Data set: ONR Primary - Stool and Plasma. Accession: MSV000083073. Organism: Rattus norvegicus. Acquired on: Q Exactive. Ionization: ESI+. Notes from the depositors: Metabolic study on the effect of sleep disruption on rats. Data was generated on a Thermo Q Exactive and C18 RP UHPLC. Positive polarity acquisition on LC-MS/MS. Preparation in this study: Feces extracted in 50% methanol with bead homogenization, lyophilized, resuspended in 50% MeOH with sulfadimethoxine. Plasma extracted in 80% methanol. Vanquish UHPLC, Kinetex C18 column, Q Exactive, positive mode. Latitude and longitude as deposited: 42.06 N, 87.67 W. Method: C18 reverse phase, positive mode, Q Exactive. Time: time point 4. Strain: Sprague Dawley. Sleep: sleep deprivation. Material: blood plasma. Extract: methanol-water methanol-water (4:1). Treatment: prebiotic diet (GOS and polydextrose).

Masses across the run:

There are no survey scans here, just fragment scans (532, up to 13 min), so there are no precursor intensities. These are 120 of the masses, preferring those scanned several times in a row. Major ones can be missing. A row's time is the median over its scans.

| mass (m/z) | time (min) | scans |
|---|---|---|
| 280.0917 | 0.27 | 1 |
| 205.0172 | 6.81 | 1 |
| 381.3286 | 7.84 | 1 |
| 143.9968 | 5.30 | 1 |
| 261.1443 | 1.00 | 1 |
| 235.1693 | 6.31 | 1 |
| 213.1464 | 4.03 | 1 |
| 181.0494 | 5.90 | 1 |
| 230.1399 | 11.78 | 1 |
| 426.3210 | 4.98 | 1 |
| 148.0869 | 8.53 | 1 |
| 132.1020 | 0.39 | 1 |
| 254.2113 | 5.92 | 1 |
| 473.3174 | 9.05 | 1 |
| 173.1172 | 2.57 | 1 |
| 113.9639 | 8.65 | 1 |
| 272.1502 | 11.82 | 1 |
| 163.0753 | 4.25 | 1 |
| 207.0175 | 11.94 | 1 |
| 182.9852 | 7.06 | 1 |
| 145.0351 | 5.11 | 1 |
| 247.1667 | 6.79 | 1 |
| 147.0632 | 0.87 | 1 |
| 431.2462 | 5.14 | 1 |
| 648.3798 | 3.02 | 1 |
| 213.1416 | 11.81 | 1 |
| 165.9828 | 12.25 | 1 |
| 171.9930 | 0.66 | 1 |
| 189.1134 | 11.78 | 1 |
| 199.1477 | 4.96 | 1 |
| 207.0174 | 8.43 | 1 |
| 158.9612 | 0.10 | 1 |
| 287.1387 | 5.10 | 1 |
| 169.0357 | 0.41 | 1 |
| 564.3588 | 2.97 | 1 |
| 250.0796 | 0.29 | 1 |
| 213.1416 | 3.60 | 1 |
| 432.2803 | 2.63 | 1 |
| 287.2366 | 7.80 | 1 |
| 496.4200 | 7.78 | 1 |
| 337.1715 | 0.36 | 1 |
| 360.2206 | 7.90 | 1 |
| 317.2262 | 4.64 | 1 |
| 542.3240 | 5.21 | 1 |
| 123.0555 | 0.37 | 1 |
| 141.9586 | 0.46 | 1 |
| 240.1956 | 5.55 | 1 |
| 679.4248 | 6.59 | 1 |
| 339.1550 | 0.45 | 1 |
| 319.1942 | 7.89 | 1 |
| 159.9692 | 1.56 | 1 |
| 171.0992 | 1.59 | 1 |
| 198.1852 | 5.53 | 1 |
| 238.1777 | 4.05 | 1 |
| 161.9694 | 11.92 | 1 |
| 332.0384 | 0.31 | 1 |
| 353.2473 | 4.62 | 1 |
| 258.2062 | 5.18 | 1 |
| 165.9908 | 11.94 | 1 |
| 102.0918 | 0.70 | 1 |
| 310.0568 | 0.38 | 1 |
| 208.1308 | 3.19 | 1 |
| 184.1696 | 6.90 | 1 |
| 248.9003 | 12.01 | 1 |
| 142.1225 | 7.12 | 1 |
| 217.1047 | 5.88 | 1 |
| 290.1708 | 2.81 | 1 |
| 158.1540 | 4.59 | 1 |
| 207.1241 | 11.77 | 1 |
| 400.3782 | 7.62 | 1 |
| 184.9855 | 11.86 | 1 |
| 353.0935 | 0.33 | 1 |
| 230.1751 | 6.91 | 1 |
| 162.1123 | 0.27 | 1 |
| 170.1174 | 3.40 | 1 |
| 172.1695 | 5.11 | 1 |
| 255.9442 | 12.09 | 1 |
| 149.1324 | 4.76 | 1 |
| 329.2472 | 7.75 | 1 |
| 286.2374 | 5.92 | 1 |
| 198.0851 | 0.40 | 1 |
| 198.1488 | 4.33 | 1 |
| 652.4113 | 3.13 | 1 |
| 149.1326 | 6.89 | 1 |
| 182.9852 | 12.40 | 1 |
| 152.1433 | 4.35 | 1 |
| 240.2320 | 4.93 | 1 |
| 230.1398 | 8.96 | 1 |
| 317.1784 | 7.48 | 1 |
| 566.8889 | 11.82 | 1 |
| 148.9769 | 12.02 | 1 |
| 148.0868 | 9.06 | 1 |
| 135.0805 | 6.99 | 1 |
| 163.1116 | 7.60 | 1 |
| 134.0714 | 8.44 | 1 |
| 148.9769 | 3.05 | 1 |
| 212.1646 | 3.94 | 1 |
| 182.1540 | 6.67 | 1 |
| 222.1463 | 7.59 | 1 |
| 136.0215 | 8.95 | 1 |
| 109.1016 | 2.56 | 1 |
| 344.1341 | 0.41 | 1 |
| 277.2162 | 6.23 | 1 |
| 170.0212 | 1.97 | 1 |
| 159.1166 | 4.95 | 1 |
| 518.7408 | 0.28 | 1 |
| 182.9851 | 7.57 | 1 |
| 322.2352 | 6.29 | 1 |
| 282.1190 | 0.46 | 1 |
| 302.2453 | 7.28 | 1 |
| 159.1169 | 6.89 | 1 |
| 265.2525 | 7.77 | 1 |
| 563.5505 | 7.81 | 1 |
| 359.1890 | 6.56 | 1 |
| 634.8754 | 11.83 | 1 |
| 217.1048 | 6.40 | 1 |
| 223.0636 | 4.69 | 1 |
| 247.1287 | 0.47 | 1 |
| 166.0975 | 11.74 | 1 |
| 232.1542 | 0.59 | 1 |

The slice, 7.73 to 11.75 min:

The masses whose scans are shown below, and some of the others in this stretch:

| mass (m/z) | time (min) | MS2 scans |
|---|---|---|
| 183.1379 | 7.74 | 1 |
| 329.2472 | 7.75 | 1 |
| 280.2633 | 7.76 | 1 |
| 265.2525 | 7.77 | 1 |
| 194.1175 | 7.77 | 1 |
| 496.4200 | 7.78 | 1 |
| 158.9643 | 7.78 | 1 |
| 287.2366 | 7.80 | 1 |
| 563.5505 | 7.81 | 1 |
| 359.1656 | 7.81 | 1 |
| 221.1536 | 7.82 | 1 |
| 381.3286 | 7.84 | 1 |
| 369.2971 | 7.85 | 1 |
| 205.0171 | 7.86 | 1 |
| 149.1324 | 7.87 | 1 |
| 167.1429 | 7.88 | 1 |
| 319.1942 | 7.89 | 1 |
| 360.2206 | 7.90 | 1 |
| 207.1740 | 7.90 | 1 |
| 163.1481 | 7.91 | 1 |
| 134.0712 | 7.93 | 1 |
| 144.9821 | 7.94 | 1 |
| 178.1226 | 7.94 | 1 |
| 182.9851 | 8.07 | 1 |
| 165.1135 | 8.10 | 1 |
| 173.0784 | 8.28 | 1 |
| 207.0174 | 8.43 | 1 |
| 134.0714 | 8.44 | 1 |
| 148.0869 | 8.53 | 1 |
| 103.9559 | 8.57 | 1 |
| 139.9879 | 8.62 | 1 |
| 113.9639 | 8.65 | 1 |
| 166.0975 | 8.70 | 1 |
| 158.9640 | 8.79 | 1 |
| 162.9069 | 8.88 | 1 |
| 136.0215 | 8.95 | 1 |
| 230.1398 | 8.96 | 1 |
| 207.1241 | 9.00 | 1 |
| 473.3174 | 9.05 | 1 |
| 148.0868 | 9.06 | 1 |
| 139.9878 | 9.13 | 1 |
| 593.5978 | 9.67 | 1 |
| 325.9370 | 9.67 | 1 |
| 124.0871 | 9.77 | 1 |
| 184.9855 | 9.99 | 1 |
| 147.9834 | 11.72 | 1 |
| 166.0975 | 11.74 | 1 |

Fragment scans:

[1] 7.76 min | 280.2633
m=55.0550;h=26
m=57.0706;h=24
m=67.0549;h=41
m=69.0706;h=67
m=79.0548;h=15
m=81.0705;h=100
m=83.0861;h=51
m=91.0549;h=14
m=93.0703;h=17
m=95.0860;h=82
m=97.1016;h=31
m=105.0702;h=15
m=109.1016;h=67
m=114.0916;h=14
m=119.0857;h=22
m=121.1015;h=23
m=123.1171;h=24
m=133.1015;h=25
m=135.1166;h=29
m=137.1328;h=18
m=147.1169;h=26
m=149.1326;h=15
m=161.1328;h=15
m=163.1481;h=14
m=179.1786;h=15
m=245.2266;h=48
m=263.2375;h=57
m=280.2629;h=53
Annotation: Composition C18H34NO+; not identified further. Class: Fatty Acyls. May be an in-source fragment.
Fragment ions:
- 55.0550 C4H7+
- 57.0706 C4H9+
- 67.0549 C5H7+
- 69.0706 C5H9+
- 79.0548 C6H7+
- 81.0705 C6H9+
- 83.0861 C6H11+
- 91.0549 C7H7+
- 93.0703 C7H9+
- 95.0860 C7H11+
- 97.1016 C7H13+
- 105.0702 C8H9+
- 109.1016 C8H13+
- 114.0916 C6H12NO+
- 119.0857 C9H11+
- 121.1015 C9H13+
- 123.1171 C9H15+
- 133.1015 C10H13+
- 135.1166 C10H15+
- 137.1328 C10H17+
- 147.1169 C11H15+
- 149.1326 C11H17+
- 163.1481 C12H19+
- 245.2266 C18H29+ loss of H2O + NH3
- 263.2375 C18H31O+ loss of NH3
- 280.2629 C18H34NO+ (precursor)

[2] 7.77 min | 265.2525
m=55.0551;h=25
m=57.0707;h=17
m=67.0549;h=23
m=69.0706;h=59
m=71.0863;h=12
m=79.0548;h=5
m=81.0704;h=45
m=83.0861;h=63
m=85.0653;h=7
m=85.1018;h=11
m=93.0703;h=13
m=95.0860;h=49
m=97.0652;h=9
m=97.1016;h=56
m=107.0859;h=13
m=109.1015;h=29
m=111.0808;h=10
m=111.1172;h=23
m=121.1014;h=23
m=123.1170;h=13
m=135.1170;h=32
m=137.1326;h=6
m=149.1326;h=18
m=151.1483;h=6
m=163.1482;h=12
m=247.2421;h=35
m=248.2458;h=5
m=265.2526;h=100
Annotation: Composition C18H33O+; not identified further.
Fragment ions:
- 55.0551 C4H7+
- 57.0707 C4H9+
- 67.0549 C5H7+
- 69.0706 C5H9+
- 71.0863 C5H11+
- 79.0548 C6H7+
- 81.0704 C6H9+
- 83.0861 C6H11+
- 85.0653 C5H9O+
- 85.1018 C6H13+
- 93.0703 C7H9+
- 95.0860 C7H11+
- 97.0652 C6H9O+
- 97.1016 C7H13+
- 107.0859 C8H11+
- 109.1015 C8H13+
- 111.0808 C7H11O+
- 111.1172 C8H15+
- 121.1014 C9H13+
- 123.1170 C9H15+
- 135.1170 C10H15+
- 137.1326 C10H17+
- 149.1326 C11H17+
- 151.1483 C11H19+
- 163.1482 C12H19+
- 247.2421 C18H31+ loss of H2O
- 265.2526 C18H33O+ (precursor)

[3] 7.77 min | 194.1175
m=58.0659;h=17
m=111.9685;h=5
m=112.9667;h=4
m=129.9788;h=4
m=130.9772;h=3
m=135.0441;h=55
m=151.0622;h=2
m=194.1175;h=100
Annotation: [M]+ of C11H16NO2; best candidate, uncertain: (4-carboxyphenyl)methyl-trimethylazanium, C[N+](C)(C)Cc1ccc(C(=O)O)cc1.
Structure candidates for C11H16NO2 [M]+, most likely first:
- (4-carboxyphenyl)methyl-trimethylazanium, C[N+](C)(C)Cc1ccc(C(=O)O)cc1 0.58
- (3-carboxyphenyl)methyl-trimethylazanium, C[N+](C)(C)Cc1cccc(C(=O)O)c1 0.06
- something else 0.36
Fragment ions:
- 58.0659 C3H8N+
- 135.0441 C8H7O2+ loss of C3H9N
- 194.1175 C11H16NO2+ (precursor)

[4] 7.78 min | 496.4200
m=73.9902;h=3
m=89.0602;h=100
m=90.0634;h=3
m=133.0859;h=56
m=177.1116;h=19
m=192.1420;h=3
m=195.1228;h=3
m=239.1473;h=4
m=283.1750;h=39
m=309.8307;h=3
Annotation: Ion C26H58NO7+, likely [M+NH4]+ of C26H54O7; structure open. Class: Organooxygen compounds.
Fragment ions:
- 283.1750 C12H27O7+

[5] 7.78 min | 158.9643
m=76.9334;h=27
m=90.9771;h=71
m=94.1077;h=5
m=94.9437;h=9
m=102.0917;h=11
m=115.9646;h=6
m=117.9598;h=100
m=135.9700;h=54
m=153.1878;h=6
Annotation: Reads as salt cluster ion.

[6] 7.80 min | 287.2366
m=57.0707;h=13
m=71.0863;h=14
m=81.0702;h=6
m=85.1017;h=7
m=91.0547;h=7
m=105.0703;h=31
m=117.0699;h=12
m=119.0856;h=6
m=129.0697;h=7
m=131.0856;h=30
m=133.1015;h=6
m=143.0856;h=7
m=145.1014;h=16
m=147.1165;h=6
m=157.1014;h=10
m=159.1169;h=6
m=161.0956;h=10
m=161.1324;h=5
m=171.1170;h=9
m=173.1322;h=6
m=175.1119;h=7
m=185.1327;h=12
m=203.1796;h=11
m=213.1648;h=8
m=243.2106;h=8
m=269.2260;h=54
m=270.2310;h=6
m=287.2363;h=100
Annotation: Composition C20H31O+; not identified further.
Fragment ions:
- 57.0707 C4H9+
- 71.0863 C5H11+
- 81.0702 C6H9+
- 85.1017 C6H13+
- 91.0547 C7H7+
- 105.0703 C8H9+
- 117.0699 C9H9+
- 119.0856 C9H11+
- 129.0697 C10H9+
- 131.0856 C10H11+
- 133.1015 C10H13+
- 143.0856 C11H11+
- 145.1014 C11H13+
- 147.1165 C11H15+
- 157.1014 C12H13+
- 159.1169 C12H15+
- 161.0956 C11H13O+
- 161.1324 C12H17+
- 171.1170 C13H15+
- 173.1322 C13H17+
- 175.1119 C12H15O+
- 185.1327 C14H17+
- 203.1796 C15H23+ loss of C5H8O
- 213.1648 C16H21+ loss of C4H10O
- 243.2106 C18H27+ loss of C2H4O
- 287.2363 C20H31O+ (precursor)

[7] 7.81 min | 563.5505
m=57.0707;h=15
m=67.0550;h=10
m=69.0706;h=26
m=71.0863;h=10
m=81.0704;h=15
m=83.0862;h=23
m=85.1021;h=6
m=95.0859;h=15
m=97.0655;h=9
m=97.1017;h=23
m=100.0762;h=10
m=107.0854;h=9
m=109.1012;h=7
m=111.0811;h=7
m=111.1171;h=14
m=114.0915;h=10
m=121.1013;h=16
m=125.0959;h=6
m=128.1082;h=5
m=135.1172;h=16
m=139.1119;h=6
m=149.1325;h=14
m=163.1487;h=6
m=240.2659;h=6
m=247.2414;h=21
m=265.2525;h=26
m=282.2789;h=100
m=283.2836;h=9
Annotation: Composition C36H71N2O2+; not identified further. Class: Fatty Acyls.
Fragment ions:
- 57.0707 C4H9+
- 67.0550 C5H7+
- 69.0706 C5H9+
- 71.0863 C5H11+
- 81.0704 C6H9+
- 83.0862 C6H11+
- 85.1021 C6H13+
- 95.0859 C7H11+
- 97.0655 C6H9O+
- 97.1017 C7H13+
- 100.0762 C5H10NO+
- 107.0854 C8H11+
- 109.1012 C8H13+
- 111.0811 C7H11O+
- 111.1171 C8H15+
- 114.0915 C6H12NO+
- 121.1013 C9H13+
- 125.0959 C8H13O+
- 128.1082 C7H14NO+
- 135.1172 C10H15+
- 139.1119 C9H15O+
- 149.1325 C11H17+
- 163.1487 C12H19+
- 265.2525 C18H33O+
- 282.2789 C18H36NO+

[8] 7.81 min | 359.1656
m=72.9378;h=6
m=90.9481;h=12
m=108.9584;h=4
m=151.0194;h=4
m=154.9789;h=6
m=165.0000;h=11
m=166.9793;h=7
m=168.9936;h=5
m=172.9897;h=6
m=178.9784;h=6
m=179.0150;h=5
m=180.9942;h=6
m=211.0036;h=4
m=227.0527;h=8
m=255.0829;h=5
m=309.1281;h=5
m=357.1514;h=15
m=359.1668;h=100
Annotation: Reads as iron adduct ion (FeC17H34NOCl+). A better scan would help confirm this.

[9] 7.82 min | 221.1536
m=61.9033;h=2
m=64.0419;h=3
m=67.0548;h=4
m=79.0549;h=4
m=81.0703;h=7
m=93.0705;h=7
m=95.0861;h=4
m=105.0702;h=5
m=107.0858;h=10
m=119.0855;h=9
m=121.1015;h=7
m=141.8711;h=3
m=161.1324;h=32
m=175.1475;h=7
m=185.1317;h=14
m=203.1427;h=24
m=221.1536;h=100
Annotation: Ion C14H21O2+, likely [M+H]+ of C14H20O2; structure open.
Fragment ions:
- 67.0548 C5H7+
- 79.0549 C6H7+
- 81.0703 C6H9+
- 93.0705 C7H9+
- 95.0861 C7H11+
- 105.0702 C8H9+
- 107.0858 C8H11+
- 119.0855 C9H11+
- 121.1015 C9H13+
- 161.1324 C12H17+ loss of C2H4O2
- 175.1475 C13H19+ loss of CH2O2
- 203.1427 C14H19O+ loss of H2O
- 221.1536 C14H21O2+ (precursor)

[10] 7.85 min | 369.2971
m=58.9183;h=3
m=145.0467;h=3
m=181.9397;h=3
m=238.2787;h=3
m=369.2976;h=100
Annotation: Composition C20H42NaO4+; not identified further. This ion alone may not settle the call.

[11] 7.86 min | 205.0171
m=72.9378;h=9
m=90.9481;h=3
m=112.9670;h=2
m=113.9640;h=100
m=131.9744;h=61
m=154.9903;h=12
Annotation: Reads as inorganic or metal-containing ion.

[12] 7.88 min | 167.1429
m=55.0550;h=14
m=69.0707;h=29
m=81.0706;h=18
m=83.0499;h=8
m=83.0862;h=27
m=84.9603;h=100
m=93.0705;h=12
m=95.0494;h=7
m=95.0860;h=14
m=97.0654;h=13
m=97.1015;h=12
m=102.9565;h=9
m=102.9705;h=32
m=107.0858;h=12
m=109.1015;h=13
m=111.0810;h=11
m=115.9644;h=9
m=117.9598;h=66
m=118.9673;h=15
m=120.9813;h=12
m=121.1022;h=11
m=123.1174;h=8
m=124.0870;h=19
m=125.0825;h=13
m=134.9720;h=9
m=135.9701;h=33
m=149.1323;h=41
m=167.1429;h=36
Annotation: Ion formula probably C11H19O+.

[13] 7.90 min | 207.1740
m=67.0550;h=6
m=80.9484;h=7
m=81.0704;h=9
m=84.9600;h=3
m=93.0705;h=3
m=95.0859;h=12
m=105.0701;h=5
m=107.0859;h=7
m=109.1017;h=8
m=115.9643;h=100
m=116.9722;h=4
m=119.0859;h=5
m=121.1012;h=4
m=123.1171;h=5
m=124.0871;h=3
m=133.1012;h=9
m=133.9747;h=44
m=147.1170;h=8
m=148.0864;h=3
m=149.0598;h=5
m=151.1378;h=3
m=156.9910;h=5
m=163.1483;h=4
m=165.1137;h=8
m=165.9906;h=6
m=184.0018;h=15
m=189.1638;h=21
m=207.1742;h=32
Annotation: Ion C14H23O+, likely [M+H]+ of C14H22O; structure open. Some main peaks are unassigned, so the spectrum may be mixed.

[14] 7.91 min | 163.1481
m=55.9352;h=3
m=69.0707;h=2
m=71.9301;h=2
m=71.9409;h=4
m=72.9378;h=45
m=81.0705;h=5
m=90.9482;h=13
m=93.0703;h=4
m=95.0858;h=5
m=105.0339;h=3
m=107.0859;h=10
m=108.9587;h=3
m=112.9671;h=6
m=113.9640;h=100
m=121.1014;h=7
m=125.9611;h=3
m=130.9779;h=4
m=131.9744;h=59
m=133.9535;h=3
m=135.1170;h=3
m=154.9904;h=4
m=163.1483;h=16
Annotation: Composition C12H19+; not identified further. A better scan would help confirm this. Some main peaks are unassigned, so the spectrum may be mixed.

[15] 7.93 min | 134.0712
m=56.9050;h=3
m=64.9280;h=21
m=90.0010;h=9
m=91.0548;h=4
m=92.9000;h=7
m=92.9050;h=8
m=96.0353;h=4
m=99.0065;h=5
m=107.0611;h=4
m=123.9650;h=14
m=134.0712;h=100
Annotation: Composition C7H8N3+; not identified further. A better scan would help confirm this.

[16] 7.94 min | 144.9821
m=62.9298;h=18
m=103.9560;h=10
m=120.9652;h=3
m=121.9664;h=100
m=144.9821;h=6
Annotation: Reads as inorganic or metal-containing ion.

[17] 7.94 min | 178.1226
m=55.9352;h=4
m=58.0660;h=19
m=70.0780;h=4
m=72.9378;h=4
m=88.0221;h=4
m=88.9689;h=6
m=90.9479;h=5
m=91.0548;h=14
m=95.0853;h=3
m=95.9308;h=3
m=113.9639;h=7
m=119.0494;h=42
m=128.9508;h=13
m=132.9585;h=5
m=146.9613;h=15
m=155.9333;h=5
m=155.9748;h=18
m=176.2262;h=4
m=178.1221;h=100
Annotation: Composition C11H16NO+; not identified further.

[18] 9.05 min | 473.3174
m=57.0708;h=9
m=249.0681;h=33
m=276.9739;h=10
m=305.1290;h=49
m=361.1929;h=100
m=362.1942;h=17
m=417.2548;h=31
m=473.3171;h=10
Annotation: Ion C29H46O3P+, likely [M+H]+ of C29H45O3P; structure open. Class: Benzene and substituted derivatives.
Structure candidates for C29H45O3P [M+H]+, most likely first:
- CC(C)(C)c1ccc(OP(C)(=O)Oc2ccc(C(C)(C)C)cc2C(C)(C)C)c(C(C)(C)C)c1 0.25
- bis(2,4-ditert-butylphenyl) methyl phosphite, COP(Oc1ccc(C(C)(C)C)cc1C(C)(C)C)Oc1ccc(C(C)(C)C)cc1C(C)(C)C 0.14
- Cc1cc(C(C)(C)C)c(OP(O)Oc2ccc(C(C)(C)C)cc2C(C)(C)C)c(C(C)(C)C)c1 0.11
- something else 0.50
Fragment ions:
- 57.0708 C4H9+
- 249.0681 C13H14O3P+
- 361.1929 C21H30O3P+
- 417.2548 C25H38O3P+ loss of C4H8
- 473.3171 C29H46O3P+ (precursor)

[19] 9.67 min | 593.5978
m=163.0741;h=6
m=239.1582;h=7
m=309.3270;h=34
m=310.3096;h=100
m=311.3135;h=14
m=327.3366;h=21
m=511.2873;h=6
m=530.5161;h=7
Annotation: Ion C38H77N2O2+, likely [M+H]+ of C38H76N2O2; structure open.

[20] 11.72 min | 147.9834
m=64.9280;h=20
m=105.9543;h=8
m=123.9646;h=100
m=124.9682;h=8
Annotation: Reads as inorganic or metal-containing ion.

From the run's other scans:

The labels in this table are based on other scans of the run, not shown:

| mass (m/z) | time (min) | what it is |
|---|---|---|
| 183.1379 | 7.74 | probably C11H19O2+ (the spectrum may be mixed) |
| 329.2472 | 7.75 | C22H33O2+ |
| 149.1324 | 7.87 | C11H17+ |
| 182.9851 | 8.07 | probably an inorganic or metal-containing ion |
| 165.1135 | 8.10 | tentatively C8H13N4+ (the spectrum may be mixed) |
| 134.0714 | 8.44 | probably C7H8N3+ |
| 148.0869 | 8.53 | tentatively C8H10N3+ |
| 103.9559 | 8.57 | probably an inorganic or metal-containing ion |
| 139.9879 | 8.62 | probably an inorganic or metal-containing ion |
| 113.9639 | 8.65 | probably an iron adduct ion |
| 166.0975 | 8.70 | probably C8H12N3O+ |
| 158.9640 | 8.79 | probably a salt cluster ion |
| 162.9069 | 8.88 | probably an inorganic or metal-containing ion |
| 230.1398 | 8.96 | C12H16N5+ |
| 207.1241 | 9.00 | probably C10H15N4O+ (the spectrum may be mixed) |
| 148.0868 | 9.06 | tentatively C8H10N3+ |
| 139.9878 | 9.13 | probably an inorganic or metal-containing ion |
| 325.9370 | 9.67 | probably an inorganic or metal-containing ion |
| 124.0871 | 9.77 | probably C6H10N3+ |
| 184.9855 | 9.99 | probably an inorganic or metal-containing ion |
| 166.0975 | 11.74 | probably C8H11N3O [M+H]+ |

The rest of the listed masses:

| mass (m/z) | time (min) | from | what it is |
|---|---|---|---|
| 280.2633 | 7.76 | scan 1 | C18H34NO+ |
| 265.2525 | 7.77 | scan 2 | C18H33O+ |
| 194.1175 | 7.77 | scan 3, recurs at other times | tentatively (4-carboxyphenyl)methyl-trimethylazanium, C11H16NO2 [M]+, usually a lab contaminant (perhaps background, or a peak's tail) |
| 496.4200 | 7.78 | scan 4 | probably C26H54O7 [M+NH4]+ |
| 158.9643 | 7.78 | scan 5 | probably a salt cluster ion |
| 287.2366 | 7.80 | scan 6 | C20H31O+ |
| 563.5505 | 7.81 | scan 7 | C36H71N2O2+ |
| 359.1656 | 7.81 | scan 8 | probably an iron adduct ion |
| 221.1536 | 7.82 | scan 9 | probably C14H20O2 [M+H]+ |
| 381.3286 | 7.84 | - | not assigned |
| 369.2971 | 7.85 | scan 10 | probably C20H42NaO4+ |
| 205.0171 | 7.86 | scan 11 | probably an inorganic or metal-containing ion |
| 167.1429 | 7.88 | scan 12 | tentatively C11H19O+ |
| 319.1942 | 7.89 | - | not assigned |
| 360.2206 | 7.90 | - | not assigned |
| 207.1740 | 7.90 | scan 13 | probably C14H22O [M+H]+ (the spectrum may be mixed) |
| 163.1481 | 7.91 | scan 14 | probably C12H19+ (the spectrum may be mixed) |
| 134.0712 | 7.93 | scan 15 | probably C7H8N3+ |
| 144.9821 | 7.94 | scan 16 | probably an inorganic or metal-containing ion |
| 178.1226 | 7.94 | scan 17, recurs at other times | probably C11H16NO+ (perhaps background, or a peak's tail) |
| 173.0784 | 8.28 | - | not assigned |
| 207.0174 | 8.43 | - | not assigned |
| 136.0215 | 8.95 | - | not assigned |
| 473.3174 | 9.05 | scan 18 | probably C29H45O3P [M+H]+ |
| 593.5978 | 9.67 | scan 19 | probably C38H76N2O2 [M+H]+ |
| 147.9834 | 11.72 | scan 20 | probably an inorganic or metal-containing ion |